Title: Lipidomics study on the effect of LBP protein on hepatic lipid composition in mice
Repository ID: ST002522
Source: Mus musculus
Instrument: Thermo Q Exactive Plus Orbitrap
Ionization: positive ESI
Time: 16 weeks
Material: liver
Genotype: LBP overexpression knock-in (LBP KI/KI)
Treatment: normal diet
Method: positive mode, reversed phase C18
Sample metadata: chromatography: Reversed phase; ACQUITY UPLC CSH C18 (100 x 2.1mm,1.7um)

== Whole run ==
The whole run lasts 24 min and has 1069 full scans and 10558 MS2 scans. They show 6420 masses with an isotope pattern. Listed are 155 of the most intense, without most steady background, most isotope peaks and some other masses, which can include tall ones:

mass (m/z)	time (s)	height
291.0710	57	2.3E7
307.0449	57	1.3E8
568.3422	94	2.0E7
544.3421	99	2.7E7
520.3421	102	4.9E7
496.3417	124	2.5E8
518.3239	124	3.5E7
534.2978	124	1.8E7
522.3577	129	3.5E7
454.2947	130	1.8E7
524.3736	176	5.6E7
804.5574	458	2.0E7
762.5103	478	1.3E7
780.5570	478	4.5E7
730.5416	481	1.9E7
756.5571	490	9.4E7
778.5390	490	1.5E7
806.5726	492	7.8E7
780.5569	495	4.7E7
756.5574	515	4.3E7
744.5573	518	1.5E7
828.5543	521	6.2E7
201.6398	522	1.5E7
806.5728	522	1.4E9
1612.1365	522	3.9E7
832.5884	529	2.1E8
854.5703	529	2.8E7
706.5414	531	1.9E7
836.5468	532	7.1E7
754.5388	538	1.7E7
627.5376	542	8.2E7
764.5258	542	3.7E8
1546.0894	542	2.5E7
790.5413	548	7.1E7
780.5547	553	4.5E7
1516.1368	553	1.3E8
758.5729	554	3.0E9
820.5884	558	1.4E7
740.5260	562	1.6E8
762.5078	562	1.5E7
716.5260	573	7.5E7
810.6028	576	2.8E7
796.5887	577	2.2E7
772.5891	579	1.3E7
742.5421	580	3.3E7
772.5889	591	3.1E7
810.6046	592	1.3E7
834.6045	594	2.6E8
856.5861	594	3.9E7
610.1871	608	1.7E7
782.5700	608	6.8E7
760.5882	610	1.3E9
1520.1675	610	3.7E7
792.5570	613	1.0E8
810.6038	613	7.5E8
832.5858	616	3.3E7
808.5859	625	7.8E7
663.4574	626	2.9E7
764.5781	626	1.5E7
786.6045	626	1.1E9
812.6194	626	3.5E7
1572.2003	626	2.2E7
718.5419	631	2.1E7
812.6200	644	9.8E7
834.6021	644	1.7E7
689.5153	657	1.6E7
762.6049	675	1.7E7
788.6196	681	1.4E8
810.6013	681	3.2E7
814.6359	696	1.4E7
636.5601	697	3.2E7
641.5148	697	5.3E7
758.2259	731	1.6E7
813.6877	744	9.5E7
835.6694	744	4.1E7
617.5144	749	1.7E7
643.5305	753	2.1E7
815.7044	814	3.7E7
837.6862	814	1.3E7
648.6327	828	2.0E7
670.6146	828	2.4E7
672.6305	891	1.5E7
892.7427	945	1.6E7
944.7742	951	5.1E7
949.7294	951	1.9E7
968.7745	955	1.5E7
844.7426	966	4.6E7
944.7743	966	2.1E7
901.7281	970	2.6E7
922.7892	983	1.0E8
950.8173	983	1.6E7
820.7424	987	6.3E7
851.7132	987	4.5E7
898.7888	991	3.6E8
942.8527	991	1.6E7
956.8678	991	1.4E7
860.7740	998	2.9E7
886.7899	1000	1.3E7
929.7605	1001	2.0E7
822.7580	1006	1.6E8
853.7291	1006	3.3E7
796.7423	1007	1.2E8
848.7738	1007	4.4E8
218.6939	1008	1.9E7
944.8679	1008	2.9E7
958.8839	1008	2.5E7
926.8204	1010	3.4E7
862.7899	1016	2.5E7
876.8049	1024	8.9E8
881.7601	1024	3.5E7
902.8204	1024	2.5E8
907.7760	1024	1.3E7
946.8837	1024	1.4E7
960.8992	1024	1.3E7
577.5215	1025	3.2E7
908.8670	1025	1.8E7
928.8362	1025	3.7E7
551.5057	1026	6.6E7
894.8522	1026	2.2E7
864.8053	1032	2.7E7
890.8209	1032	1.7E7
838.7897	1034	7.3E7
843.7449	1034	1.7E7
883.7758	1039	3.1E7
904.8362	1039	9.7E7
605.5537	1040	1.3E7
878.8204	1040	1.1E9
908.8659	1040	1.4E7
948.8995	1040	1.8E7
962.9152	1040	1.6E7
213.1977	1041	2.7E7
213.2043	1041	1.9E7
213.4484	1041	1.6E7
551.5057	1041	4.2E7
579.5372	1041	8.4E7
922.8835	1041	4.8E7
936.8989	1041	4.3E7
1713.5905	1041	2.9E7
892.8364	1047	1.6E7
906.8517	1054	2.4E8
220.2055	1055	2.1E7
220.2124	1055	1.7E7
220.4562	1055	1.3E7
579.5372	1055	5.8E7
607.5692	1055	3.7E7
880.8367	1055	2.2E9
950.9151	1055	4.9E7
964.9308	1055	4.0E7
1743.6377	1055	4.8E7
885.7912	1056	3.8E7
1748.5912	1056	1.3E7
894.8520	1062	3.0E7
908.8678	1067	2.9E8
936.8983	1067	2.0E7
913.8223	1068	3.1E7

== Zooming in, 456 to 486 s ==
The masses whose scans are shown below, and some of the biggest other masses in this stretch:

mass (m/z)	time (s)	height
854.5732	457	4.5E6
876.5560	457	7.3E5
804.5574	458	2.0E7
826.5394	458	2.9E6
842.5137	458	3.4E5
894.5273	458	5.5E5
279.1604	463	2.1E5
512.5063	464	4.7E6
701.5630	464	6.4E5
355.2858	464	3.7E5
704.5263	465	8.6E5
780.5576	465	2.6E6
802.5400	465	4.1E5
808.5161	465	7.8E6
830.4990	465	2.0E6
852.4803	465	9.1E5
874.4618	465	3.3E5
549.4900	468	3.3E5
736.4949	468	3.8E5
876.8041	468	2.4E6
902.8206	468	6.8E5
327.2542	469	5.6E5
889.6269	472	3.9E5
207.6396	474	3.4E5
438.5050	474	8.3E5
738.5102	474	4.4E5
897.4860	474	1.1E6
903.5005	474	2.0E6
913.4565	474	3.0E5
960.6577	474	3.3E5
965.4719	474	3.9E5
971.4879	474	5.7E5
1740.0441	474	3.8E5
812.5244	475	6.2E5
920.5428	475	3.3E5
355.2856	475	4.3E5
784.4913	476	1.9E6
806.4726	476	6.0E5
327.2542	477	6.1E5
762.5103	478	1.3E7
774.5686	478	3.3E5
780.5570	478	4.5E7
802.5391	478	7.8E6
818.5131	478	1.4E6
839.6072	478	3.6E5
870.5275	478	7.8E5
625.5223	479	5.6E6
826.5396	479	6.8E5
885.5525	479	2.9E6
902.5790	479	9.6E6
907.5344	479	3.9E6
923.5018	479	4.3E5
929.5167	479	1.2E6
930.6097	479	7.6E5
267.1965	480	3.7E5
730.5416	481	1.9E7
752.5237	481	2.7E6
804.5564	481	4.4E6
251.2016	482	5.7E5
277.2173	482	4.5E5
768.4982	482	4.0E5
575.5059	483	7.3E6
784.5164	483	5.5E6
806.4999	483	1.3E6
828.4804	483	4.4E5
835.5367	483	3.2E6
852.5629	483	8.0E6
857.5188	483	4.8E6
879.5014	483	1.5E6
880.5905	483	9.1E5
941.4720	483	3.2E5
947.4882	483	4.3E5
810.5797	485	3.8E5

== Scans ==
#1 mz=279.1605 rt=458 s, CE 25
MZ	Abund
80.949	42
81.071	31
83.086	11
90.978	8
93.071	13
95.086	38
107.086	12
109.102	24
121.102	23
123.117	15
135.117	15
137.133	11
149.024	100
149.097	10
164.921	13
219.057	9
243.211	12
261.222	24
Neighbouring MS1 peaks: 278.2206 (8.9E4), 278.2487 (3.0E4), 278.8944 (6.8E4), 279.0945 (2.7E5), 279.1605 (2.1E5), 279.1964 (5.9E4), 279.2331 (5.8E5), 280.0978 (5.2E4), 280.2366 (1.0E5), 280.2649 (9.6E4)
Ion formula C16H23O4+; adduct and structure open.
Peak assignments:
- 149.097 = C10H13O+
- 149.024 = C8H5O3+
- 137.133 = C10H17+
- 135.117 = C10H15+
- 123.117 = C9H15+
- 121.102 = C9H13+
- 109.102 = C8H13+
- 107.086 = C8H11+
- 95.086 = C7H11+
- 93.071 = C7H9+
- 83.086 = C6H11+
- 81.071 = C6H9+
Candidates for C16H22O4 [M+H]+, with the chance of each:
- 0.11 Dibutyl phthalate, CCCCOC(=O)c1ccccc1C(=O)OCCCC
- 0.89 not listed

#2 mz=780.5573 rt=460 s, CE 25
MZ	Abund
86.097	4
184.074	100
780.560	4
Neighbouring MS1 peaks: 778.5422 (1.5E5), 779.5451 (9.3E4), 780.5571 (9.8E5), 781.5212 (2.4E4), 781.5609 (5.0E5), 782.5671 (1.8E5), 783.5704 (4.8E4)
C44H79NO8P+; most likely C44H78NO8P as [M+H]+. No structure assigned. Class: Glycerophospholipids.
Peak assignments:
- 780.560 = C44H79NO8P+ (precursor)
- 184.074 = C5H15NO4P+
- 86.097 = C5H12N+

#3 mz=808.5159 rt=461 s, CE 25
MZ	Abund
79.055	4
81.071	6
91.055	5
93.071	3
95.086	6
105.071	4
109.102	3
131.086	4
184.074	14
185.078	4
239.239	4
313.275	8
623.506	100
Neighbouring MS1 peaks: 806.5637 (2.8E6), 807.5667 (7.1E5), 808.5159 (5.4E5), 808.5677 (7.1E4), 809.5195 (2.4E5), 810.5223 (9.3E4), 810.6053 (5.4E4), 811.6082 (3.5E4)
phosphatidylserine; PS 38:6; C44H74NO10P; [M+H]+. Only the total of carbons and double bonds is known.
Peak assignments:
- 95.086 = C7H11+
- 91.055 = C7H7+
- 81.071 = C6H9+

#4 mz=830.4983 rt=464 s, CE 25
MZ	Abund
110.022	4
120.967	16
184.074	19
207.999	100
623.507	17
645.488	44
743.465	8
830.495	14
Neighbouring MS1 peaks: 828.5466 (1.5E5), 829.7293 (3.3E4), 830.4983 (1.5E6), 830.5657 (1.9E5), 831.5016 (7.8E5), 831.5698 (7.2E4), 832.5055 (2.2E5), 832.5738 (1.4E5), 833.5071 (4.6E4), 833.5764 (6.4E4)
Elutes with scan 3, and together they fit one molecule, C44H74NO10P, as [M+H]+ there and [M+Na]+ here. That would make the ion C44H74NNaO10P+.
Peak assignments:
- 830.495 = C44H74NNaO10P+ (precursor)
- 207.999 = C3H8NNaO6P+
- 110.022 = C3H5NNaO2+

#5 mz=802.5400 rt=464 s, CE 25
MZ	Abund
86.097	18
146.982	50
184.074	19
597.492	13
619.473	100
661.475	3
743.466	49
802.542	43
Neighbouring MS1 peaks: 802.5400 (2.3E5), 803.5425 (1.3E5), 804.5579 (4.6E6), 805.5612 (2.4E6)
Comes out with scan 2, and the two masses fit one molecule, C44H78NO8P, as [M+H]+ there and [M+Na]+ here. So this ion is probably C44H78NNaO8P+.
Peak assignments:
- 802.542 = C44H78NNaO8P+ (precursor)
- 146.982 = C2H5NaO4P+
- 86.097 = C5H12N+

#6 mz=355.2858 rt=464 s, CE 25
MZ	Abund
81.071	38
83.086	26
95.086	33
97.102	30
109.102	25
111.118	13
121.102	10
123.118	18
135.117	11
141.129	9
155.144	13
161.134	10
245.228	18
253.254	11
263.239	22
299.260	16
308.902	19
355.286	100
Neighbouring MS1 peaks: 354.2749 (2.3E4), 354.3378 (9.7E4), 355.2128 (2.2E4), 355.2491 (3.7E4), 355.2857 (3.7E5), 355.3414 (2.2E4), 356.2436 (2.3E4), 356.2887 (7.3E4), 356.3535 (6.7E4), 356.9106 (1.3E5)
Ion formula C21H39O4+; adduct and structure open. Possibly formed in the source.
Peak assignments:
- 355.286 = C21H39O4+ (precursor)
- 299.260 = C18H35O3+
- 263.239 = C18H31O+
- 253.254 = C17H33O+
- 245.228 = C18H29+
- 161.134 = C12H17+
- 155.144 = C10H19O+
- 141.129 = C9H17O+
- 135.117 = C10H15+
- 123.118 = C9H15+
- 121.102 = C9H13+
- 111.118 = C8H15+
- 109.102 = C8H13+
- 97.102 = C7H13+
- 95.086 = C7H11+
- 83.086 = C6H11+
- 81.071 = C6H9+

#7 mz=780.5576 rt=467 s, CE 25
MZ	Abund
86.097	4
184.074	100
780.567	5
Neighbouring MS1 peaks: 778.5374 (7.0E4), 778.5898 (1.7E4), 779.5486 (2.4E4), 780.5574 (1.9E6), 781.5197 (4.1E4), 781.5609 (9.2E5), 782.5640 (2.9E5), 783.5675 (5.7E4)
C44H79NO8P+; most likely C44H78NO8P as [M+H]+. No structure assigned.
Peak assignments:
- 780.567 = C44H79NO8P+ (precursor)
- 184.074 = C5H15NO4P+
- 86.097 = C5H12N+

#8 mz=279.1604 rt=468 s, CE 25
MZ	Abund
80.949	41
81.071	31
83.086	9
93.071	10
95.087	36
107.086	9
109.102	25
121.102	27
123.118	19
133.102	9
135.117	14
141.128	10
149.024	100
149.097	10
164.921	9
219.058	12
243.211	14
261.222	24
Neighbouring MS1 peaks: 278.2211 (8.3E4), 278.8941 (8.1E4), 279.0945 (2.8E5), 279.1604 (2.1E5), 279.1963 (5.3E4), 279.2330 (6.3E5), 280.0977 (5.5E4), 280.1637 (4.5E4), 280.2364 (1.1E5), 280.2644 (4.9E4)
C16H23O4+; most likely C16H22O4 as [M+H]+. No structure assigned. Class: Benzene and substituted derivatives.
Peak assignments:
- 149.097 = C10H13O+
- 149.024 = C8H5O3+
- 141.128 = C9H17O+
- 135.117 = C10H15+
- 133.102 = C10H13+
- 123.118 = C9H15+
- 121.102 = C9H13+
- 109.102 = C8H13+
- 107.086 = C8H11+
- 95.087 = C7H11+
- 93.071 = C7H9+
- 83.086 = C6H11+
- 81.071 = C6H9+
Candidates for C16H22O4 [M+H]+, with the chance of each:
- 0.20 Dibutyl phthalate, CCCCOC(=O)c1ccccc1C(=O)OCCCC
- 0.04 Diisobutyl phthalate, CC(C)COC(=O)c1ccccc1C(=O)OCC(C)C
- 0.76 not listed

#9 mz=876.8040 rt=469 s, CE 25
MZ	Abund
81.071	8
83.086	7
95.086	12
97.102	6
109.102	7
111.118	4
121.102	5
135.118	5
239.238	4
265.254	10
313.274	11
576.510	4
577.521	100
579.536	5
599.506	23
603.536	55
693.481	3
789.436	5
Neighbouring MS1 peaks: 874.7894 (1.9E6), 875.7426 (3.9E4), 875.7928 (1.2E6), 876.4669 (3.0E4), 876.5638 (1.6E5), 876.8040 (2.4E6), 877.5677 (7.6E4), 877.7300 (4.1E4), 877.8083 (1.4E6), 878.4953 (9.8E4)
Level 3: TG 52:2 | C55H102O6 | [M+NH4]+. Sum composition; the individual chains are not resolved.
Peak assignments:
- 135.118 = C10H15+
- 121.102 = C9H13+
- 109.102 = C8H13+
- 97.102 = C7H13+
- 95.086 = C7H11+
- 83.086 = C6H11+
- 81.071 = C6H9+

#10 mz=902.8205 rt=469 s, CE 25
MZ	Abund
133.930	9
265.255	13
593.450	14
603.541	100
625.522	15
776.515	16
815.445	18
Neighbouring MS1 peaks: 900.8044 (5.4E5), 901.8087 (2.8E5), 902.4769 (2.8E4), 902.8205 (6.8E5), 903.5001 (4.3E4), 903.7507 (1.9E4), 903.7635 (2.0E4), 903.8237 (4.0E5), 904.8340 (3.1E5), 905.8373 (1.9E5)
triacylglycerol; TG 54:3; C57H104O6; [M+NH4]+.
Peak assignments:
- 603.541 = C39H71O4+
- 265.255 = C18H33O+

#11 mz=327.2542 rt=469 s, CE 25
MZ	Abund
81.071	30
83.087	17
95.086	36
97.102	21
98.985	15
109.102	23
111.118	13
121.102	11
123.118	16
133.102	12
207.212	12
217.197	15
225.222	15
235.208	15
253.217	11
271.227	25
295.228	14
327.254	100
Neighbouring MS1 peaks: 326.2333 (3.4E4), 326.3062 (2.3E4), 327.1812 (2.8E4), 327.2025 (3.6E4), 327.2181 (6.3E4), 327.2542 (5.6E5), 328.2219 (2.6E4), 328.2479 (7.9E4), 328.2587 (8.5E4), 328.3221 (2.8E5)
Ion formula C19H35O4+; adduct and structure open.
Peak assignments:
- 327.254 = C19H35O4+ (precursor)
- 235.208 = C16H27O+
- 217.197 = C16H25+
- 207.212 = C15H27+
- 133.102 = C10H13+
- 123.118 = C9H15+
- 121.102 = C9H13+
- 111.118 = C8H15+
- 109.102 = C8H13+
- 97.102 = C7H13+
- 95.086 = C7H11+
- 83.087 = C6H11+
- 81.071 = C6H9+

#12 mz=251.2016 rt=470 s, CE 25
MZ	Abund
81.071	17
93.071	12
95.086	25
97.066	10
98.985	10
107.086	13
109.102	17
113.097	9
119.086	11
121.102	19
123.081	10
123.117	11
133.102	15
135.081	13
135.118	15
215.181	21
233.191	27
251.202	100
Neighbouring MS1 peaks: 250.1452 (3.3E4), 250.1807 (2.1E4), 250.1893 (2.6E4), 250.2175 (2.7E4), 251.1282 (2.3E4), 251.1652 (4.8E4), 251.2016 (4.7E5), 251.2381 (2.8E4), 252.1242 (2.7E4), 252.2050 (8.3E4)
Ion formula C16H27O2+; adduct and structure open.
Peak assignments:
- 251.202 = C16H27O2+ (precursor)
- 233.191 = C16H25O+
- 215.181 = C16H23+
- 135.118 = C10H15+
- 135.081 = C9H11O+
- 133.102 = C10H13+
- 123.117 = C9H15+
- 123.081 = C8H11O+
- 121.102 = C9H13+
- 119.086 = C9H11+
- 113.097 = C7H13O+
- 109.102 = C8H13+
- 107.086 = C8H11+
- 97.066 = C6H9O+
- 95.086 = C7H11+
- 93.071 = C7H9+
- 81.071 = C6H9+

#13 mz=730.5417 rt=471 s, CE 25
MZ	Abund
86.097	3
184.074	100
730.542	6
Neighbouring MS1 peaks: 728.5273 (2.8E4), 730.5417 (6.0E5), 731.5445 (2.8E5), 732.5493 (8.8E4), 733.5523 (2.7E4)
Ion formula C40H77NO8P+; adduct and structure open. Class: Glycerophospholipids.
Peak assignments:
- 730.542 = C40H77NO8P+ (precursor)
- 184.074 = C5H15NO4P+

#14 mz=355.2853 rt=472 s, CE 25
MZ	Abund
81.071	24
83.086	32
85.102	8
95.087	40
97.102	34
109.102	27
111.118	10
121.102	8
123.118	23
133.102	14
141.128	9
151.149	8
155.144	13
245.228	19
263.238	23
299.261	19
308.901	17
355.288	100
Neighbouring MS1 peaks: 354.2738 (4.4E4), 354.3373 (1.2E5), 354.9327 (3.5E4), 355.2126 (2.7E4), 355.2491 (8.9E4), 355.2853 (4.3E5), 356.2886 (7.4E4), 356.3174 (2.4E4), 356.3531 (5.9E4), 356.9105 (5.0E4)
Ion formula C21H39O4+; adduct and structure open.
Peak assignments:
- 355.288 = C21H39O4+ (precursor)
- 299.261 = C18H35O3+
- 263.238 = C18H31O+
- 245.228 = C18H29+
- 155.144 = C10H19O+
- 151.149 = C11H19+
- 141.128 = C9H17O+
- 133.102 = C10H13+
- 123.118 = C9H15+
- 121.102 = C9H13+
- 111.118 = C8H15+
- 109.102 = C8H13+
- 97.102 = C7H13+
- 95.087 = C7H11+
- 85.102 = C6H13+
- 83.086 = C6H11+
- 81.071 = C6H9+

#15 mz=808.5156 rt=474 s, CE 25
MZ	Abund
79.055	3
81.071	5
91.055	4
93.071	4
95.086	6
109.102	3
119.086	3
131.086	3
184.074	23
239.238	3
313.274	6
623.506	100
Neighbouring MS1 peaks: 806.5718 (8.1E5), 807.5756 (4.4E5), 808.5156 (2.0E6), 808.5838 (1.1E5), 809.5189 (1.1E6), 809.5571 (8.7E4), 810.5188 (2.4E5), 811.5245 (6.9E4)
phosphatidylserine; PS 38:6; C44H74NO10P; [M+H]+. Sum composition; the individual chains are not resolved.
Peak assignments:
- 95.086 = C7H11+
- 91.055 = C7H7+
- 81.071 = C6H9+

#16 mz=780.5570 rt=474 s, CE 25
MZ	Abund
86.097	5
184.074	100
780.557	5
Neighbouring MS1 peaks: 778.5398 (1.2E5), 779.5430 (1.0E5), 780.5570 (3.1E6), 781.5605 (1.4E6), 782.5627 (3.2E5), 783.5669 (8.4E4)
C44H79NO8P+; most likely C44H78NO8P as [M+H]+. No structure assigned.
Peak assignments:
- 780.557 = C44H79NO8P+ (precursor)
- 184.074 = C5H15NO4P+
- 86.097 = C5H12N+

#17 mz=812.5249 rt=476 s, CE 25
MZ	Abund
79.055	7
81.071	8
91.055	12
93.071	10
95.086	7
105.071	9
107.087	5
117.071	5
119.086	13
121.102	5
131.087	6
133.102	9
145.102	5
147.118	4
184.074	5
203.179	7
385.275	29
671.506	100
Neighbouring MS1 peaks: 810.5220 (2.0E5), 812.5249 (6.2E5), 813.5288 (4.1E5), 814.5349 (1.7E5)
Lipid: PE 42:10 (C47H74NO8P, [M+H]+). Sum composition; the individual chains are not resolved.
Peak assignments:
- 385.275 = C18H42O6P+
- 147.118 = C11H15+
- 145.102 = C11H13+
- 133.102 = C10H13+
- 131.087 = C10H11+
- 121.102 = C9H13+
- 119.086 = C9H11+
- 117.071 = C9H9+
- 107.087 = C8H11+
- 105.071 = C8H9+
- 95.086 = C7H11+
- 93.071 = C7H9+
- 91.055 = C7H7+
- 81.071 = C6H9+
- 79.055 = C6H7+

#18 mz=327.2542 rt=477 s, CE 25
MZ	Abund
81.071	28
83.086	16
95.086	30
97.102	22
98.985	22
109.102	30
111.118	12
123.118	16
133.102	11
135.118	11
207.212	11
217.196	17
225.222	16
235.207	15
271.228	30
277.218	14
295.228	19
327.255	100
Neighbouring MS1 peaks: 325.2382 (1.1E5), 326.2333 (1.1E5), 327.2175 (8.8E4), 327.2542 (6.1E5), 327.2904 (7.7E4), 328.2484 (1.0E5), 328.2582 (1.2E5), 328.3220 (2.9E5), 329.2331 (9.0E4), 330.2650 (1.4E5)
Ion formula C19H35O4+; adduct and structure open.
Peak assignments:
- 327.255 = C19H35O4+ (precursor)
- 277.218 = C18H29O2+
- 235.207 = C16H27O+
- 217.196 = C16H25+
- 207.212 = C15H27+
- 135.118 = C10H15+
- 133.102 = C10H13+
- 123.118 = C9H15+
- 111.118 = C8H15+
- 109.102 = C8H13+
- 97.102 = C7H13+
- 95.086 = C7H11+
- 83.086 = C6H11+
- 81.071 = C6H9+

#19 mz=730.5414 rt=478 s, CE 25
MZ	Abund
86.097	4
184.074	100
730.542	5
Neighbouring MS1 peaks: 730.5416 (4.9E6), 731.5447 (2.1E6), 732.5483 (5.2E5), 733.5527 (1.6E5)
Ion formula C40H77NO8P+; adduct and structure open. Class: Glycerophospholipids.
Peak assignments:
- 730.542 = C40H77NO8P+ (precursor)
- 184.074 = C5H15NO4P+

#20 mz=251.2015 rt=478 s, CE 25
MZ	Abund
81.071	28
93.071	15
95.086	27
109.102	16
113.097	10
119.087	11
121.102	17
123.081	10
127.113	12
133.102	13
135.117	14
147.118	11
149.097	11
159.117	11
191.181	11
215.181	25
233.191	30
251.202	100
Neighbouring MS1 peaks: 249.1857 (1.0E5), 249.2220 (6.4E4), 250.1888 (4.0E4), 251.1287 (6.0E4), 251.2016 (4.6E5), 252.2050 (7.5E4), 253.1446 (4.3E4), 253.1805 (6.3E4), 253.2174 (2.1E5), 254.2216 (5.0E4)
Ion formula C16H27O2+; adduct and structure open.
Peak assignments:
- 251.202 = C16H27O2+ (precursor)
- 233.191 = C16H25O+
- 215.181 = C16H23+
- 191.181 = C14H23+
- 149.097 = C10H13O+
- 147.118 = C11H15+
- 135.117 = C10H15+
- 133.102 = C10H13+
- 127.113 = C8H15O+
- 123.081 = C8H11O+
- 121.102 = C9H13+
- 119.087 = C9H11+
- 113.097 = C7H13O+
- 109.102 = C8H13+
- 95.086 = C7H11+
- 93.071 = C7H9+
- 81.071 = C6H9+

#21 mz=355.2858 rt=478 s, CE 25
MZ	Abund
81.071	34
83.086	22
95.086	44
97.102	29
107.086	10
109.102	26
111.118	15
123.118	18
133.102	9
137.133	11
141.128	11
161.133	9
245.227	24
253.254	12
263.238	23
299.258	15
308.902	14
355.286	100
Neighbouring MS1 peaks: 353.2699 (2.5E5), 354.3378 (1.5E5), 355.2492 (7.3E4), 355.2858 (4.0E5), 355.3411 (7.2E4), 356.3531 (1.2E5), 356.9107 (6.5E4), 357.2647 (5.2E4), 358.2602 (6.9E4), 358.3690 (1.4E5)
Ion formula C21H39O4+; adduct and structure open.
Peak assignments:
- 355.286 = C21H39O4+ (precursor)
- 263.238 = C18H31O+
- 161.133 = C12H17+
- 141.128 = C9H17O+
- 137.133 = C10H17+
- 133.102 = C10H13+
- 123.118 = C9H15+
- 111.118 = C8H15+
- 109.102 = C8H13+
- 107.086 = C8H11+
- 97.102 = C7H13+
- 95.086 = C7H11+
- 83.086 = C6H11+
- 81.071 = C6H9+

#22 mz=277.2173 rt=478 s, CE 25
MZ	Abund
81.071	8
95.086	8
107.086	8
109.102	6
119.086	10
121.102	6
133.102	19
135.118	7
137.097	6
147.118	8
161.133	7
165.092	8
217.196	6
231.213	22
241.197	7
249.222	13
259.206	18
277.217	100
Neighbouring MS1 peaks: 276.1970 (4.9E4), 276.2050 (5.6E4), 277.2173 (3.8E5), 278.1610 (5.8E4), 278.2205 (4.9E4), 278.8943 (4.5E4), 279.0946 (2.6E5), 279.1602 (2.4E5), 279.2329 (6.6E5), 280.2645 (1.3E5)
Ion formula C18H29O2+; adduct and structure open.
Peak assignments:
- 277.217 = C18H29O2+ (precursor)
- 241.197 = C18H25+
- 231.213 = C17H27+
- 165.092 = C10H13O2+
- 161.133 = C12H17+
- 147.118 = C11H15+
- 137.097 = C9H13O+
- 135.118 = C10H15+
- 133.102 = C10H13+
- 121.102 = C9H13+
- 119.086 = C9H11+
- 109.102 = C8H13+
- 107.086 = C8H11+
- 95.086 = C7H11+
- 81.071 = C6H9+

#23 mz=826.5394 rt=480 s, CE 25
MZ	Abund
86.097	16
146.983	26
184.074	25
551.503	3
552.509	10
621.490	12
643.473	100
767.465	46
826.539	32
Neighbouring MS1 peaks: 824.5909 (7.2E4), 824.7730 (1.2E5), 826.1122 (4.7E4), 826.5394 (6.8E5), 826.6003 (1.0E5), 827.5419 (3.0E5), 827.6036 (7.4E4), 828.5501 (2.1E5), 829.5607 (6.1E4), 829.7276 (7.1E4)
C46H78NNaO8P+; most likely C46H78NO8P as [M+Na]+. No structure assigned. Class: Glycerophospholipids.
Peak assignments:
- 826.539 = C46H78NNaO8P+ (precursor)
- 643.473 = C34H69NaO7P+
- 146.983 = C2H5NaO4P+
- 86.097 = C5H12N+

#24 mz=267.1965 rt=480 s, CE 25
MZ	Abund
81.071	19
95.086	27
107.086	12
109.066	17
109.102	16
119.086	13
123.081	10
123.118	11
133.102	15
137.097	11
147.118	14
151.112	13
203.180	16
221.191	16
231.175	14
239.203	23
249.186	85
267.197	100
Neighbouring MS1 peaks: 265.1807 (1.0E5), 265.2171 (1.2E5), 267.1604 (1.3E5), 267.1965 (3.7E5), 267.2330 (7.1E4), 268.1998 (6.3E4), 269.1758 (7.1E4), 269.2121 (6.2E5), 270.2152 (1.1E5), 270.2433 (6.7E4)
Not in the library, but it fragments like FA 18:2;O offset by -30.0470 = -C2H6. (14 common, 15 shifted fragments) Likely C16H26O3, observed as [M+H]+. Treat the relationship as a lead only.
Peak assignments:
- 267.197 = C16H27O3+ (precursor)
- 249.186 = C16H25O2+
- 221.191 = C15H25O+
- 151.112 = C10H15O+
- 147.118 = C11H15+
- 137.097 = C9H13O+
- 133.102 = C10H13+
- 123.118 = C9H15+
- 123.081 = C8H11O+
- 119.086 = C9H11+
- 109.102 = C8H13+
- 109.066 = C7H9O+
- 107.086 = C8H11+
- 95.086 = C7H11+
- 81.071 = C6H9+

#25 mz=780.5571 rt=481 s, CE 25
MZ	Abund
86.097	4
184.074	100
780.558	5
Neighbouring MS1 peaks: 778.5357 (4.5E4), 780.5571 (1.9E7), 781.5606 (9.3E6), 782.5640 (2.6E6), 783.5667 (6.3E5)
C44H79NO8P+; most likely C44H78NO8P as [M+H]+. No structure assigned. Class: Glycerophospholipids.
Peak assignments:
- 780.558 = C44H79NO8P+ (precursor)
- 184.074 = C5H15NO4P+
- 86.097 = C5H12N+

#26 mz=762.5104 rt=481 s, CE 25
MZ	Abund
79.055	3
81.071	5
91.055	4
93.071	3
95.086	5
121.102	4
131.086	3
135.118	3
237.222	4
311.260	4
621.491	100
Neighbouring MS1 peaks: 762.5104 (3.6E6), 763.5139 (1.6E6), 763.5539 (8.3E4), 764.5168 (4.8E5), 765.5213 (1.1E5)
Fragments are those of a phosphatidylethanolamine. Mass fits PE 38:7, C43H72NO8P, as [M+H]+. Sum composition; the individual chains are not resolved.
Peak assignments:
- 95.086 = C7H11+
- 81.071 = C6H9+

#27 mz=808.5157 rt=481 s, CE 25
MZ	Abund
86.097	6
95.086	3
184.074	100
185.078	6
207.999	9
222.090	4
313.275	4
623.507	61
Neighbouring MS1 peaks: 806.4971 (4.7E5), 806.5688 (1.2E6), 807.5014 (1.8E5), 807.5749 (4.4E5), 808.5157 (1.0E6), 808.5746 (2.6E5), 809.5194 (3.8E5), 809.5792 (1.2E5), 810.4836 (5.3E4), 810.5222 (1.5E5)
Fragments are those of a phosphatidylserine. Mass fits PS 38:6, C44H74NO10P, as [M+H]+.
Peak assignments:
- 222.090 = C8H17NO4P+

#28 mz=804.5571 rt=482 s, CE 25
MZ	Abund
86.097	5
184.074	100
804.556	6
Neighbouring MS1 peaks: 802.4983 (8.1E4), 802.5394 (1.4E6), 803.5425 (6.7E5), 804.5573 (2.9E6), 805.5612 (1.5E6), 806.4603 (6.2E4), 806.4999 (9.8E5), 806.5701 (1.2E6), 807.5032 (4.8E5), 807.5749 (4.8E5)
Fragments are those of a phosphatidylcholine. Mass fits PC 38:7, C46H78NO8P, as [M+H]+. Only the total of carbons and double bonds is known.
Peak assignments:
- 804.556 = C46H79NO8P+ (precursor)
- 184.074 = C5H15NO4P+
- 86.097 = C5H12N+

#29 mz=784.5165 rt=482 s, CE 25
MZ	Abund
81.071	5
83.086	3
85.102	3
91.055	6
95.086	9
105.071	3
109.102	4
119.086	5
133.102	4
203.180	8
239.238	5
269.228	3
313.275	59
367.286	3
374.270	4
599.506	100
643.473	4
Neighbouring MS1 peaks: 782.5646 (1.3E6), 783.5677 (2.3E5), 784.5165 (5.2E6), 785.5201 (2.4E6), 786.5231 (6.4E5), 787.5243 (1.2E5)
Fragments are those of a phosphatidylserine. Mass fits PS 36:4, C42H74NO10P, as [M+H]+. Sum composition; the individual chains are not resolved.
Peak assignments:
- 599.506 = C39H67O4+
- 239.238 = C16H31O+
- 203.180 = C15H23+
- 133.102 = C10H13+
- 119.086 = C9H11+
- 109.102 = C8H13+
- 95.086 = C7H11+
- 91.055 = C7H7+
- 81.071 = C6H9+

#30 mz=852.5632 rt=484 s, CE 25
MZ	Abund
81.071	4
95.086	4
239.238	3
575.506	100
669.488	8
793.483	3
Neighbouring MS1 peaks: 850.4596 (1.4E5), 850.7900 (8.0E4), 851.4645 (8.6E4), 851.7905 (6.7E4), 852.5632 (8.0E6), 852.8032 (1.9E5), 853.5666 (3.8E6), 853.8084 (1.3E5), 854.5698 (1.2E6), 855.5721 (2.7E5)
phosphatidylinositol; PI 34:2; C43H79O13P; [M+NH4]+. Sum composition; the individual chains are not resolved.
Peak assignments:
- 95.086 = C7H11+
- 81.071 = C6H9+

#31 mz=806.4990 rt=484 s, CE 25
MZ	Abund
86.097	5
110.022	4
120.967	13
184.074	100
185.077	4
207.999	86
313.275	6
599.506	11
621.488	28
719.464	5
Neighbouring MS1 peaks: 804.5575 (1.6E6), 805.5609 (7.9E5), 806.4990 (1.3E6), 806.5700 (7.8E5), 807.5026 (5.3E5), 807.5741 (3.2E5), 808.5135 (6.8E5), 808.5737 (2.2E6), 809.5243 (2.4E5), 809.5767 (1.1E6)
Comes out with scan 29, and together they fit one molecule, C42H74NO10P, as [M+H]+ there and [M+Na]+ here. The ion is then C42H74NNaO10P+.
Peak assignments:
- 599.506 = C37H68NaO4+
- 207.999 = C3H8NNaO6P+
- 86.097 = C5H12N+

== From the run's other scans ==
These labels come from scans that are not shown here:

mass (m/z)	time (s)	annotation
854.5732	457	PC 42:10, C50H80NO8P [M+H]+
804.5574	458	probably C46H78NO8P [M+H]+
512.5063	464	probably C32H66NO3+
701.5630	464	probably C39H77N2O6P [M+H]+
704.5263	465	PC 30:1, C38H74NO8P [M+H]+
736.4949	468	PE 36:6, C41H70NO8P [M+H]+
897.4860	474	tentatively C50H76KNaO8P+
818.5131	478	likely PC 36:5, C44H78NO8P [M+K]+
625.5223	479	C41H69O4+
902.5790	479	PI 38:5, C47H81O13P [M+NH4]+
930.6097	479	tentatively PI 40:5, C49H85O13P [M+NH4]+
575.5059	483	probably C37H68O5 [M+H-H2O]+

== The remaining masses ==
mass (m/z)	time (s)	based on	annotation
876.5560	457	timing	probably [M+Na]+ of the molecule that gives 854.5732 (PC 42:10)
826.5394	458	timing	probably [M+Na]+ of the molecule that gives 804.5574 (C46H78NO8P)
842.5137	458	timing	probably [M+K]+ of the molecule that gives 804.5574 (C46H78NO8P)
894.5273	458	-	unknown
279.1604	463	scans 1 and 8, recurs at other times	probably C16H22O4 [M+H]+ (perhaps background, or a peak's tail)
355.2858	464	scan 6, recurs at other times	C21H39O4+ (perhaps background, or a peak's tail)
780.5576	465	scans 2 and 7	probably C44H78NO8P [M+H]+
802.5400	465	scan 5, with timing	probably [M+Na]+ of the molecule that gives 780.5576 (C44H78NO8P)
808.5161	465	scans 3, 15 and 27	PS 38:6, C44H74NO10P [M+H]+
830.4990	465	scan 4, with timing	probably [M+Na]+ of the molecule that gives 808.5161 (PS 38:6)
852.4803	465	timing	probably [M+2Na-H]+ of the molecule that gives 808.5161 (PS 38:6)
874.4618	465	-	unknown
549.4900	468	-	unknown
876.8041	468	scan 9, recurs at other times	TG 52:2, C55H102O6 [M+NH4]+ (perhaps background, or a peak's tail)
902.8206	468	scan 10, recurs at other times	TG 54:3, C57H104O6 [M+NH4]+ (perhaps background, or a peak's tail)
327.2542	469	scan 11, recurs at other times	C19H35O4+ (perhaps background, or a peak's tail)
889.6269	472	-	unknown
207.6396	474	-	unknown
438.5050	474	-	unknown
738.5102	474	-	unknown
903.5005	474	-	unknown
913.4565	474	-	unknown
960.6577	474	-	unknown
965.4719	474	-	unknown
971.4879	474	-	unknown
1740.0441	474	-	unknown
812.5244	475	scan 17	PE 42:10, C47H74NO8P [M+H]+
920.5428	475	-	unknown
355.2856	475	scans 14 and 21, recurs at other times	C21H39O4+ (perhaps background, or a peak's tail)
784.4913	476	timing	probably [M+Na]+ of the molecule that gives 762.5103 (PE 38:7)
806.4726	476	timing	probably [M+2Na-H]+ of the molecule that gives 762.5103 (PE 38:7)
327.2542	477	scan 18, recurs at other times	C19H35O4+ (perhaps background, or a peak's tail)
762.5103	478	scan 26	PE 38:7, C43H72NO8P [M+H]+
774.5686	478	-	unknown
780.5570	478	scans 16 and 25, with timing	probably [M+H]+ of the molecule that gives 818.5131 (likely PC 36:5)
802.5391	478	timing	probably [M+Na]+ of the molecule that gives 818.5131 (likely PC 36:5)
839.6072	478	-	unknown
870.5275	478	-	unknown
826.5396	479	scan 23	probably C46H78NO8P [M+Na]+
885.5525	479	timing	probably [M+H]+ of the molecule that gives 902.5790 (PI 38:5)
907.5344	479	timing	probably [M+Na]+ of the molecule that gives 902.5790 (PI 38:5)
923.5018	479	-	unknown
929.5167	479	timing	probably [M+2Na-H]+ of the molecule that gives 902.5790 (PI 38:5)
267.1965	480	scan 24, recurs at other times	probably C16H26O3 [M+H]+ (perhaps background, or a peak's tail)
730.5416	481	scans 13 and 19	C40H77NO8P+, which with 752.5237 and 768.4982 fits [M+H]+ of C40H76NO8P
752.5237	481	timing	probably [M+Na]+ of the molecule that gives 730.5416 (C40H76NO8P)
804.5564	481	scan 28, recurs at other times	PC 38:7, C46H78NO8P [M+H]+ (perhaps background, or a peak's tail)
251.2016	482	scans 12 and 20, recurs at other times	C16H27O2+ (perhaps background, or a peak's tail)
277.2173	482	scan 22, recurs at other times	C18H29O2+ (perhaps background, or a peak's tail)
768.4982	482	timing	probably [M+K]+ of the molecule that gives 730.5416 (C40H76NO8P)
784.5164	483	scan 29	PS 36:4, C42H74NO10P [M+H]+
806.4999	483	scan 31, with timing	probably [M+Na]+ of the molecule that gives 784.5164 (PS 36:4)
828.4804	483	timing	probably [M+2Na-H]+ of the molecule that gives 784.5164 (PS 36:4)
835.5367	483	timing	probably [M+H]+ of the molecule that gives 852.5629 (PI 34:2)
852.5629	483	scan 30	PI 34:2, C43H79O13P [M+NH4]+
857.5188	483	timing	probably [M+Na]+ of the molecule that gives 852.5629 (PI 34:2)
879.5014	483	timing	probably [M+2Na-H]+ of the molecule that gives 852.5629 (PI 34:2)
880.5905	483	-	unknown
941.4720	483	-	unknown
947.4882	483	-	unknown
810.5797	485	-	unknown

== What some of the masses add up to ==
- At 457 s, 2 masses probably come from one molecule, PC 42:10 (C50H80NO8P): 854.5732 [M+H]+ and 876.5560 [M+Na]+.
- At 458 s, 3 masses probably come from one molecule, C46H78NO8P: 804.5574 [M+H]+, 826.5394 [M+Na]+ and 842.5137 [M+K]+.
- At 465 s, 3 masses probably come from one molecule, PS 38:6 (C44H74NO10P): 808.5161 [M+H]+, 830.4990 [M+Na]+ and 852.4803 [M+2Na-H]+.
- At 465 s, 2 masses probably come from one molecule, C44H78NO8P: 780.5576 [M+H]+ and 802.5400 [M+Na]+.
- At 478 s, 3 masses probably come from one molecule, PE 38:7 (C43H72NO8P): 762.5103 [M+H]+, 784.4913 [M+Na]+ and 806.4726 [M+2Na-H]+.
- At 478 s, 3 masses probably come from one molecule, likely PC 36:5 (C44H78NO8P): 818.5131 [M+K]+, 780.5570 [M+H]+ and 802.5391 [M+Na]+.
- At 479 s, 4 masses probably come from one molecule, PI 38:5 (C47H81O13P): 902.5790 [M+NH4]+, 885.5525 [M+H]+, 907.5344 [M+Na]+ and 929.5167 [M+2Na-H]+.
- At 481 s, 3 masses probably come from one molecule, C40H76NO8P: 730.5416 [M+H]+, 752.5237 [M+Na]+ and 768.4982 [M+K]+.
- At 483 s, 4 masses probably come from one molecule, PI 34:2 (C43H79O13P): 852.5629 [M+NH4]+, 835.5367 [M+H]+, 857.5188 [M+Na]+ and 879.5014 [M+2Na-H]+.
- At 483 s, 3 masses probably come from one molecule, PS 36:4 (C42H74NO10P): 784.5164 [M+H]+, 806.4999 [M+Na]+ and 828.4804 [M+2Na-H]+.